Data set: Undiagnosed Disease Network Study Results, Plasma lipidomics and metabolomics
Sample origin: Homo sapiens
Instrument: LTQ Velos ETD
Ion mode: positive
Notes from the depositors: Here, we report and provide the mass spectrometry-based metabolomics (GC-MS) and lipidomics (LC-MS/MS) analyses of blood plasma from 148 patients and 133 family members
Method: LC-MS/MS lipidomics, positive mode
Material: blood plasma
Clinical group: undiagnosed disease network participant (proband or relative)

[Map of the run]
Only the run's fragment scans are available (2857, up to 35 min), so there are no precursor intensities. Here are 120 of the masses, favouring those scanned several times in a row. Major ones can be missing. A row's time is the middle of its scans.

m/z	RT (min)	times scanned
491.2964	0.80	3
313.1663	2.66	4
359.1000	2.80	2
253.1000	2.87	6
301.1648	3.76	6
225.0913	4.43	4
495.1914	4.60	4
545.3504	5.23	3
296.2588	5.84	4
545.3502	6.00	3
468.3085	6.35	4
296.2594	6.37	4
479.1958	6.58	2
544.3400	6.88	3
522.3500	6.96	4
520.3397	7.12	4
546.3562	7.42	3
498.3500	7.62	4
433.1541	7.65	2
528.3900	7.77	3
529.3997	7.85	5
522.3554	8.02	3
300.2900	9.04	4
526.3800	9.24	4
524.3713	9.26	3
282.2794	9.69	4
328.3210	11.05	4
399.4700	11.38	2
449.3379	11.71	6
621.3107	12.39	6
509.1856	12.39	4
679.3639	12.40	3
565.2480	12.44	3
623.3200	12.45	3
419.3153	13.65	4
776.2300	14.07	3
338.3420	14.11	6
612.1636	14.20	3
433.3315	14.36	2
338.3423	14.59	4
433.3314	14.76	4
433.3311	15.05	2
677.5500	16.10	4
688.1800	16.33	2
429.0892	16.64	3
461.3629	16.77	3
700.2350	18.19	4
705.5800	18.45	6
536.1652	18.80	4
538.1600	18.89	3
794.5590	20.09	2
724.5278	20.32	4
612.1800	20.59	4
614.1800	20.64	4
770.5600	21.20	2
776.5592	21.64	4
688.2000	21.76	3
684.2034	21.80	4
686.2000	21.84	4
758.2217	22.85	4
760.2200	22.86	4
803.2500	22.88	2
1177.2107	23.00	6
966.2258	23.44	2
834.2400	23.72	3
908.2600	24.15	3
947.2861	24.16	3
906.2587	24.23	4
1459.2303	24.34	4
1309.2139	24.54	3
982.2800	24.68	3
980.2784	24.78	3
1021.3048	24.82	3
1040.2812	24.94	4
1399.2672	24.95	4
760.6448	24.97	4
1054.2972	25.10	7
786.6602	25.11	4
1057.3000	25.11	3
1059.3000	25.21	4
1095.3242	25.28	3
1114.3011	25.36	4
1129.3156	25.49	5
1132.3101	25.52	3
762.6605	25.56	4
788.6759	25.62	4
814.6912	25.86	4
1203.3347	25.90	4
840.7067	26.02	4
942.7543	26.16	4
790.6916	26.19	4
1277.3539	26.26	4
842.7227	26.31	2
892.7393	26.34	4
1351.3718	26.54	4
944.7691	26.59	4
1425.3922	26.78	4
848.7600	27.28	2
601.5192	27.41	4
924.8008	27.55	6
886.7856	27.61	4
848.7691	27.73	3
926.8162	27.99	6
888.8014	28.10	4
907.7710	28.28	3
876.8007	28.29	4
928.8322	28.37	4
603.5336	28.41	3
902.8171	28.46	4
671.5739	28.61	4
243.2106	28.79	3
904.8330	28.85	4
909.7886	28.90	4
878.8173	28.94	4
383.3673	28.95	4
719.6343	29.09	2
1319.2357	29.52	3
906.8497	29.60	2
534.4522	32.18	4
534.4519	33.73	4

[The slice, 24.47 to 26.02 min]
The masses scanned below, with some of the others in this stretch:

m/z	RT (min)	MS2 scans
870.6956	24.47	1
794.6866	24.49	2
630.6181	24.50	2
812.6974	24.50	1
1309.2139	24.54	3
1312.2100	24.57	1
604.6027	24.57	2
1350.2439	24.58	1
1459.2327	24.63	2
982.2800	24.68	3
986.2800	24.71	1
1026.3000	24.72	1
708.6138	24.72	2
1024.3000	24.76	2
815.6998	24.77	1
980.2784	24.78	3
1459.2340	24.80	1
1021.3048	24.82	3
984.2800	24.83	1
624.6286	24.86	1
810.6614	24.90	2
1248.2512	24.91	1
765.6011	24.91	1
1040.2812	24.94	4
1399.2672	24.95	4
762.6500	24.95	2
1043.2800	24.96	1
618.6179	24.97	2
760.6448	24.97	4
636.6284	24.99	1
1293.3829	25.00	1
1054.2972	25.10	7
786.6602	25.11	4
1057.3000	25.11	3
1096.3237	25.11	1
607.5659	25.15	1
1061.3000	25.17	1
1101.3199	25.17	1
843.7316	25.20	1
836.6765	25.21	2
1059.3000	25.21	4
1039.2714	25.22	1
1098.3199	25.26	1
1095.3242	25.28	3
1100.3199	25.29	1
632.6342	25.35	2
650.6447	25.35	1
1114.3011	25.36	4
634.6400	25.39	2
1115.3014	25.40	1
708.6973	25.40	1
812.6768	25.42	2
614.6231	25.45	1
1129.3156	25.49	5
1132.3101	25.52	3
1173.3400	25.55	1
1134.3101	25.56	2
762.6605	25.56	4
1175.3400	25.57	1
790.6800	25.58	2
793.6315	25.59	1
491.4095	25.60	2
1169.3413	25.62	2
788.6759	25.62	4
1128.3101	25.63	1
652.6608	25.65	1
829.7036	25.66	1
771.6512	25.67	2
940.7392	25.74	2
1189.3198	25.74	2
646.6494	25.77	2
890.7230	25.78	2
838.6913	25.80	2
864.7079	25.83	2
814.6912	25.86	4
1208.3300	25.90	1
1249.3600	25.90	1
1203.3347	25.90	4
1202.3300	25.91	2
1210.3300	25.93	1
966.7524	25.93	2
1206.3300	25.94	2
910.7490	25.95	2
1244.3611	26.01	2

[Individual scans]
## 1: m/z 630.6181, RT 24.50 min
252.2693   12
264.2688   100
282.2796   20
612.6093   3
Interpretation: Tentatively the lipid Cer 42:2;O2 (C42H81NO3, [M+H-H2O]+).
Peak assignments:
- 252.2693: C17H34N+
- 264.2688: C18H34N+
- 282.2796: C18H36NO+

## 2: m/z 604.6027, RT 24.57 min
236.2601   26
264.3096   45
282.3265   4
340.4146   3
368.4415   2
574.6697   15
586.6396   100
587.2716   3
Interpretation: Best ion formula, uncertain: C40H78NO2+. A better scan would help confirm this. Much of the strong signal is not assigned to this ion.

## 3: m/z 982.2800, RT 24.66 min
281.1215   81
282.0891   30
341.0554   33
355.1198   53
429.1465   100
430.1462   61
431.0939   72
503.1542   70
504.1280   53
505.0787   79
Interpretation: Best ion formula, uncertain: C43H52NO25+. A better scan would help confirm this.
Peak assignments:
- 282.0891: C17H14O4+•
- 355.1198: C23H17NO3+•
- 430.1462: C19H26O11+•
- 503.1542: C25H27O11+
- 504.1280: C27H22NO9+
- 505.0787: C26H17O11+

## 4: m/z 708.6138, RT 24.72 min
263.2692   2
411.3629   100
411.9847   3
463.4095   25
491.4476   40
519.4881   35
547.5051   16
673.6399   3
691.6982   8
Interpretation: Composition C43H82NO6+; not identified further. A better scan would help confirm this. Much of the strong signal is not assigned to this ion.

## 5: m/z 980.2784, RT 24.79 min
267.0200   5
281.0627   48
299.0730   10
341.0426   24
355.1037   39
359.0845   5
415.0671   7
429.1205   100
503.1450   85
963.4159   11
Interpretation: Likely siloxane background ion. A better scan would help confirm this.

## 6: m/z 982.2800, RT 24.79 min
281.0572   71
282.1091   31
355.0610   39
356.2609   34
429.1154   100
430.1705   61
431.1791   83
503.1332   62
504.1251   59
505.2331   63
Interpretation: Best ion formula, uncertain: C43H52NO25+. A better scan would help confirm this.
Peak assignments:
- 282.1091: C14H18O6+•
- 430.1705: C19H28NO10+
- 431.1791: C34H23+
- 503.1332: C28H23O9+
- 504.1251: C34H18NO4+
- 505.2331: C26H35NO9+•

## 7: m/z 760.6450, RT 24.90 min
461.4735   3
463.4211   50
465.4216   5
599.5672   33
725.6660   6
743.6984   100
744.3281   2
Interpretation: Composition C47H86NO6+; not identified further. A better scan would help confirm this. Much of the strong signal is not assigned to this ion.

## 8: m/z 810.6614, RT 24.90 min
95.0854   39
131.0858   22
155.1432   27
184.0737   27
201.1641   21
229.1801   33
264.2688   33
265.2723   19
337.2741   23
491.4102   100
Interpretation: Best ion formula, uncertain: C51H88NO6+.
Peak assignments:
- 95.0854: C7H11+
- 131.0858: C10H11+
- 155.1432: C10H19O+
- 201.1641: C15H21+
- 229.1801: C13H25O3+
- 264.2688: C18H34N+
- 337.2741: C21H37O3+
- 491.4102: C31H55O4+

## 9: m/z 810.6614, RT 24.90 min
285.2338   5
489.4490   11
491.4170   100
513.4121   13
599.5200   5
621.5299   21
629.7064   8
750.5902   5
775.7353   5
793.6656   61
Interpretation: Best ion formula, uncertain: C51H88NO6+.

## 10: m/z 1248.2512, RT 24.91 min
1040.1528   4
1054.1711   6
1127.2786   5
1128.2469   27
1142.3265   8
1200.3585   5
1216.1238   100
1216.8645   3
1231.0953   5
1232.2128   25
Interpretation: Composition C80H163N2O6+; not identified further. Another ion of the same compound would help confirm this. Much of the strong signal is not assigned to this ion.

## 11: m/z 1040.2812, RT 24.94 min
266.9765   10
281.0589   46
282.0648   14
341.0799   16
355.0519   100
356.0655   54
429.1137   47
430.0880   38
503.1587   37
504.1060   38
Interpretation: Likely siloxane background ion. A better scan would help confirm this.

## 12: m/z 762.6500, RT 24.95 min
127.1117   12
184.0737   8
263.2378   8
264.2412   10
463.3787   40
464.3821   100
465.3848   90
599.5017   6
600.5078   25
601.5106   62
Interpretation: Best ion formula, uncertain: C47H86NO6+. What was isolated is the M+2 isotope of that ion.

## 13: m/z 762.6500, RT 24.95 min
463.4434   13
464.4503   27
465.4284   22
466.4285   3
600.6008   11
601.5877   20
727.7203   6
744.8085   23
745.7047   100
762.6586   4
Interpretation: Best ion formula, uncertain: C47H86NO6+. What was isolated is the M+2 isotope of that ion.

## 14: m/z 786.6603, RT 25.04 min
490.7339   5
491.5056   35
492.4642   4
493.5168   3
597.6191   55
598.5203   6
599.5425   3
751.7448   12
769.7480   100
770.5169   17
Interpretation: Composition C49H88NO6+; not identified further. A better scan would help confirm this. Much of the strong signal is not assigned to this ion.

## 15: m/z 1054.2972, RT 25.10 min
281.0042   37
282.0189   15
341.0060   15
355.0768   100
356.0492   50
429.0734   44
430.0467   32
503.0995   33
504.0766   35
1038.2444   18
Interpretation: Likely siloxane background ion. A better scan would help confirm this.

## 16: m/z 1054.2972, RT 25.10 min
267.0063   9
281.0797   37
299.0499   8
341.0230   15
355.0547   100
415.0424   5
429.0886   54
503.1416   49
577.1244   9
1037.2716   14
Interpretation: Likely siloxane background ion. A better scan would help confirm this.

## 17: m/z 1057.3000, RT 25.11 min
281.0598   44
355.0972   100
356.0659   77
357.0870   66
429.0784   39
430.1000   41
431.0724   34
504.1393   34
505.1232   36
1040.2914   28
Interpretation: Likely siloxane background ion. A better scan would help confirm this.

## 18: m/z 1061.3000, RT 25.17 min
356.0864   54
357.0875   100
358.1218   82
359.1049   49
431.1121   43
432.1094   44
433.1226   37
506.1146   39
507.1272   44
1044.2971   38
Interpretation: Likely siloxane background ion. A better scan would help confirm this.

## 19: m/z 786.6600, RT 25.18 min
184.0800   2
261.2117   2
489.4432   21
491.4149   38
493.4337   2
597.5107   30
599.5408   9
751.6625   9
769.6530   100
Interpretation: Composition C49H88NO6+; not identified further. A better scan would help confirm this.

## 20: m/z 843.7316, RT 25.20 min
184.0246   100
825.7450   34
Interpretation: Composition C49H100N2O6P+; not identified further. A better scan would help confirm this.

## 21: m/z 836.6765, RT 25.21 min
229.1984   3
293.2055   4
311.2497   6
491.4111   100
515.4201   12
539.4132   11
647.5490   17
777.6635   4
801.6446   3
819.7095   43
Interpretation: Best ion formula, uncertain: C53H90NO6+.
Peak assignments:
- 491.4111: C31H55O4+
- 647.5490: C40H73NO5+•

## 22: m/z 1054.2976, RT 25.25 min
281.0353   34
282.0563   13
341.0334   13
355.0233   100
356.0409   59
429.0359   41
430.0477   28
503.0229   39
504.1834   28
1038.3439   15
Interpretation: Likely siloxane background ion. A better scan would help confirm this.

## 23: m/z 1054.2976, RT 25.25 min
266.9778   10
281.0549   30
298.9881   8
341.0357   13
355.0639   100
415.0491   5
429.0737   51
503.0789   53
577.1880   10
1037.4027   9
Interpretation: Likely siloxane background ion. A better scan would help confirm this.

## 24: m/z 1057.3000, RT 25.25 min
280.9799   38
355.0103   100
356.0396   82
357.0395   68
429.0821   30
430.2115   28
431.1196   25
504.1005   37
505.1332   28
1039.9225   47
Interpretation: Likely siloxane background ion. A better scan would help confirm this.

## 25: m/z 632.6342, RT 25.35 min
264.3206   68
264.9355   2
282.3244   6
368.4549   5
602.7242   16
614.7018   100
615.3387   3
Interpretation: Best ion formula, uncertain: C42H82NO2+. A better scan would help confirm this. Much of the strong signal is not assigned to this ion.

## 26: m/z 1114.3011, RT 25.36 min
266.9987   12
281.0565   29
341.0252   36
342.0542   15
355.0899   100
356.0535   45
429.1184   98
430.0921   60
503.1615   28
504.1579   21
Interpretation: Likely siloxane background ion. A better scan would help confirm this.

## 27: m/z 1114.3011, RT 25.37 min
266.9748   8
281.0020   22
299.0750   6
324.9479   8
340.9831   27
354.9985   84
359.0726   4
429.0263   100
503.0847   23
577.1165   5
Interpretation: Likely siloxane background ion. A better scan would help confirm this.

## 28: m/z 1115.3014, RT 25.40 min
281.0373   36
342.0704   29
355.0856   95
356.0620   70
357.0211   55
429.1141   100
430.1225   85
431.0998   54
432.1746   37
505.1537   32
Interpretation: Likely siloxane background ion. A better scan would help confirm this.

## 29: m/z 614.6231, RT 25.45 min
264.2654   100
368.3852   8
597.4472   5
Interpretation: Best ion formula, uncertain: C42H80NO+. Another ion of the same compound would help confirm this. Much of the strong signal is not assigned to this ion.

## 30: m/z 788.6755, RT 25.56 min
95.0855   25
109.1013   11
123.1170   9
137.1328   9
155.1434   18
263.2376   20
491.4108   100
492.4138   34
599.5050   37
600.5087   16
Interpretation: Level 3: TG 46:4 | C49H86O6 | [M+NH4]+.
Peak assignments:
- 95.0855: C7H11+
- 109.1013: C8H13+
- 123.1170: C9H15+
- 137.1328: C10H17+
- 155.1434: C10H19O+
- 263.2376: C18H31O+
- 491.4108: C31H55O4+
- 599.5050: C39H67O4+

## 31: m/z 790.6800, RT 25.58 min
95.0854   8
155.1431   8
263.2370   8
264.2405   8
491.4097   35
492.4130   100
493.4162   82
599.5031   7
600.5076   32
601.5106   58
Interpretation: By mass alone: 155.1431 C10H19O+, 95.0854 C7H11+.

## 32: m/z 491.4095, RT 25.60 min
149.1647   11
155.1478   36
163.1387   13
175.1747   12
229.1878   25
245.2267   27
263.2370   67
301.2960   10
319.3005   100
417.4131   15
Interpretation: Best ion formula, uncertain: C31H55O4+.
Peak assignments:
- 245.2267: C18H29+
- 263.2370: C18H31O+
- 319.3005: C22H39O+

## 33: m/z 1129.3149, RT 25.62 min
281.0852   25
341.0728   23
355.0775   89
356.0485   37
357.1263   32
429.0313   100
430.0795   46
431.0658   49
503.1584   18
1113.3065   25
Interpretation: Likely siloxane background ion. A better scan would help confirm this.

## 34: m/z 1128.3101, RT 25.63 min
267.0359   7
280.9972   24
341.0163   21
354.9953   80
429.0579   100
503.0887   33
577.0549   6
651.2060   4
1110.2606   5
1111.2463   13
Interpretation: Likely siloxane background ion. A better scan would help confirm this.

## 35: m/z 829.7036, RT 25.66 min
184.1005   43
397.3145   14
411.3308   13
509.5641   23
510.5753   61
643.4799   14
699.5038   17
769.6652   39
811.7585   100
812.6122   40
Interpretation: Best ion formula, uncertain: C51H93N2O6+. Another ion of the same compound would help confirm this.

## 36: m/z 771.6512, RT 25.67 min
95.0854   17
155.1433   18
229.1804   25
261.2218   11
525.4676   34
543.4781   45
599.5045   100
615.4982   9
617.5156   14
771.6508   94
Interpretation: Comes out with scan 30, and the two masses fit one molecule, C49H86O6, as [M+NH4]+ there and [M+H]+ here. That would make the ion C49H87O6+.
Peak assignments:
- 95.0854: C7H11+
- 155.1433: C10H19O+
- 229.1804: C13H25O3+
- 261.2218: C18H29O+
- 525.4676: C36H61O2+
- 543.4781: C36H63O3+
- 599.5045: C39H67O4+
- 615.4982: C39H67O5+
- 617.5156: C39H69O5+
- 771.6508: C49H87O6+ precursor

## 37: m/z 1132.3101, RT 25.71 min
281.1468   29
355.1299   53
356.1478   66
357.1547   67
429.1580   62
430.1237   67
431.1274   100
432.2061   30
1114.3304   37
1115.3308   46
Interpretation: Likely siloxane background ion. A better scan would help confirm this.

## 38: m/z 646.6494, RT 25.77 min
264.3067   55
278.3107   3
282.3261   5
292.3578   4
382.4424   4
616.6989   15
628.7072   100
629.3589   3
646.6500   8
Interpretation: Composition C43H84NO2+; not identified further. A better scan would help confirm this. Much of the strong signal is not assigned to this ion.

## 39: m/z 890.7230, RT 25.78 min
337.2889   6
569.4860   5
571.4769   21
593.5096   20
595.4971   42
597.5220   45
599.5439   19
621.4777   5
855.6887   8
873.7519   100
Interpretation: Best ion formula, uncertain: C57H96NO6+. Likely class: Glycerolipids.
Peak assignments:
- 337.2889: C25H37+
- 571.4769: C40H61NO+•
- 595.4971: C39H65NO3+•
- 597.5220: C40H69O3+
- 599.5439: C43H69N+•
- 855.6887: C57H91O5+ (H2O + NH3 lost)

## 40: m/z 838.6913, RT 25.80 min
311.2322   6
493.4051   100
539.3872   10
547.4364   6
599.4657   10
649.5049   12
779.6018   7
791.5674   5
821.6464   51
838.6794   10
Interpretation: Best ion formula, uncertain: C53H92NO6+.
Peak assignments:
- 493.4051: C34H53O2+
- 547.4364: C34H59O5+
- 599.4657: C38H63O5+
- 649.5049: C42H67NO4+•

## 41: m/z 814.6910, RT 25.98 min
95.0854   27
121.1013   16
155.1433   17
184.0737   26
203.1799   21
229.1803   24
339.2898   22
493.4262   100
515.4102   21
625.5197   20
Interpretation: [M+NH4]+ of TG 48:5, C51H88O6 (rule-based lipid annotation).
Peak assignments:
- 95.0854: C7H11+
- 121.1013: C9H13+
- 155.1433: C10H19O+
- 203.1799: C15H23+
- 229.1803: C13H25O3+
- 339.2898: C21H39O3+
- 493.4262: C31H57O4+
- 515.4102: C33H55O4+
- 625.5197: C41H69O4+

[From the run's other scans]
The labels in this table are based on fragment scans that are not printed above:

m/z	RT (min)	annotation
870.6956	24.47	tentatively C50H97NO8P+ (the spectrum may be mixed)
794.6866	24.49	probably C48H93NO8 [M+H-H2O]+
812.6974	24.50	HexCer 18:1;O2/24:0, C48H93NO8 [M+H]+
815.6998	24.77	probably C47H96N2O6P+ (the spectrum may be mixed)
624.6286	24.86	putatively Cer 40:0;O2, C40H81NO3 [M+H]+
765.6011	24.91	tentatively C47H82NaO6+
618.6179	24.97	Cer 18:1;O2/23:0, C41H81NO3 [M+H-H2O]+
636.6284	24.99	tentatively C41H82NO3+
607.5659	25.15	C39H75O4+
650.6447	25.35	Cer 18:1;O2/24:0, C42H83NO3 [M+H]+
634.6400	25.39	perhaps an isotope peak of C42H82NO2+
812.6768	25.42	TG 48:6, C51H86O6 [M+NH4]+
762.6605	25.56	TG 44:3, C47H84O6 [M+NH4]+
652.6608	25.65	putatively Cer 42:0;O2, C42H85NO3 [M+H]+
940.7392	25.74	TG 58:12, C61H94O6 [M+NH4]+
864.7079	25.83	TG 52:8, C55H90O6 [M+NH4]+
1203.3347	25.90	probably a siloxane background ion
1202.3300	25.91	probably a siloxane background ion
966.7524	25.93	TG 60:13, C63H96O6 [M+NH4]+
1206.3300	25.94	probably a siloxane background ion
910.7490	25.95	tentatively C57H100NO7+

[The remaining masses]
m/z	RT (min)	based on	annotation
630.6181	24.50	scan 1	tentatively Cer 42:2;O2, C42H81NO3 [M+H-H2O]+
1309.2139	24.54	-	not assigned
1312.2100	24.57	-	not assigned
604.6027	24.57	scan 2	tentatively C40H78NO2+ (the spectrum may be mixed)
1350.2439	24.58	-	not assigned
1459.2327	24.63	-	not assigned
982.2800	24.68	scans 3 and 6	tentatively C43H52NO25+
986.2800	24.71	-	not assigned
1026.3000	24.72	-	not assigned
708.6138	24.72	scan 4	probably C43H82NO6+ (the spectrum may be mixed)
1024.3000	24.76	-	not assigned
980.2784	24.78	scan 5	probably a siloxane background ion
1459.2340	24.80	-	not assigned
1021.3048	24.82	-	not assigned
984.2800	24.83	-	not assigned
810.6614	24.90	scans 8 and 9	tentatively C51H88NO6+
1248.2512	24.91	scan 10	probably C80H163N2O6+ (the spectrum may be mixed)
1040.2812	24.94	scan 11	probably a siloxane background ion
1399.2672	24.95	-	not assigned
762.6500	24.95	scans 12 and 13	perhaps an isotope peak of C47H86NO6+
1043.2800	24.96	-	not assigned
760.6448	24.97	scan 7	probably C47H86NO6+ (the spectrum may be mixed)
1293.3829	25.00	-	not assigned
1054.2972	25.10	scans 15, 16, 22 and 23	probably a siloxane background ion
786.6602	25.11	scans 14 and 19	probably C49H88NO6+ (the spectrum may be mixed)
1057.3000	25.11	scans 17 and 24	probably a siloxane background ion
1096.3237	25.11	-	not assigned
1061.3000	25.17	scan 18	probably a siloxane background ion
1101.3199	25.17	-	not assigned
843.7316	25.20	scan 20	probably C49H100N2O6P+
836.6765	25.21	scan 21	tentatively C53H90NO6+
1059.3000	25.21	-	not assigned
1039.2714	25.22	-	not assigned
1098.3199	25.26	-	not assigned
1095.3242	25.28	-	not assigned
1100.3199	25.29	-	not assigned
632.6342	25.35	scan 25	tentatively C42H82NO2+ (the spectrum may be mixed)
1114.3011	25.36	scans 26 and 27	probably a siloxane background ion
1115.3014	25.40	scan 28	probably a siloxane background ion
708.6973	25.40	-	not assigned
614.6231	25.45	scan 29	tentatively C42H80NO+ (the spectrum may be mixed)
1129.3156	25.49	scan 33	probably a siloxane background ion
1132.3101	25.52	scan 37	probably a siloxane background ion
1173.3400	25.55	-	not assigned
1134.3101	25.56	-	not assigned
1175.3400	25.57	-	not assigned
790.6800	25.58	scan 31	not assigned
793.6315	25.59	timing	probably [M+Na]+ of the molecule that gives 788.6759 (TG 46:4)
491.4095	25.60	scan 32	tentatively C31H55O4+
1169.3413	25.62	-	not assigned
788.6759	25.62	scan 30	TG 46:4, C49H86O6 [M+NH4]+
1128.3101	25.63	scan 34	probably a siloxane background ion
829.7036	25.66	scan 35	tentatively C51H93N2O6+
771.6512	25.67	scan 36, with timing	probably [M+H]+ of the molecule that gives 788.6759 (TG 46:4)
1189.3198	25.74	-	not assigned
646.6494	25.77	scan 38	probably C43H84NO2+ (the spectrum may be mixed)
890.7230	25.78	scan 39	tentatively C57H96NO6+
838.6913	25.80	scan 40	tentatively C53H92NO6+
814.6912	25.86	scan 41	TG 48:5, C51H88O6 [M+NH4]+
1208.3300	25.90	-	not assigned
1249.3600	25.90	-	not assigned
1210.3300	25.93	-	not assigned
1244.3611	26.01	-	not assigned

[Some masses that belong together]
- At 25.62 min, 3 masses probably come from one molecule, TG 46:4 (C49H86O6): 788.6759 [M+NH4]+, 771.6512 [M+H]+ and 793.6315 [M+Na]+.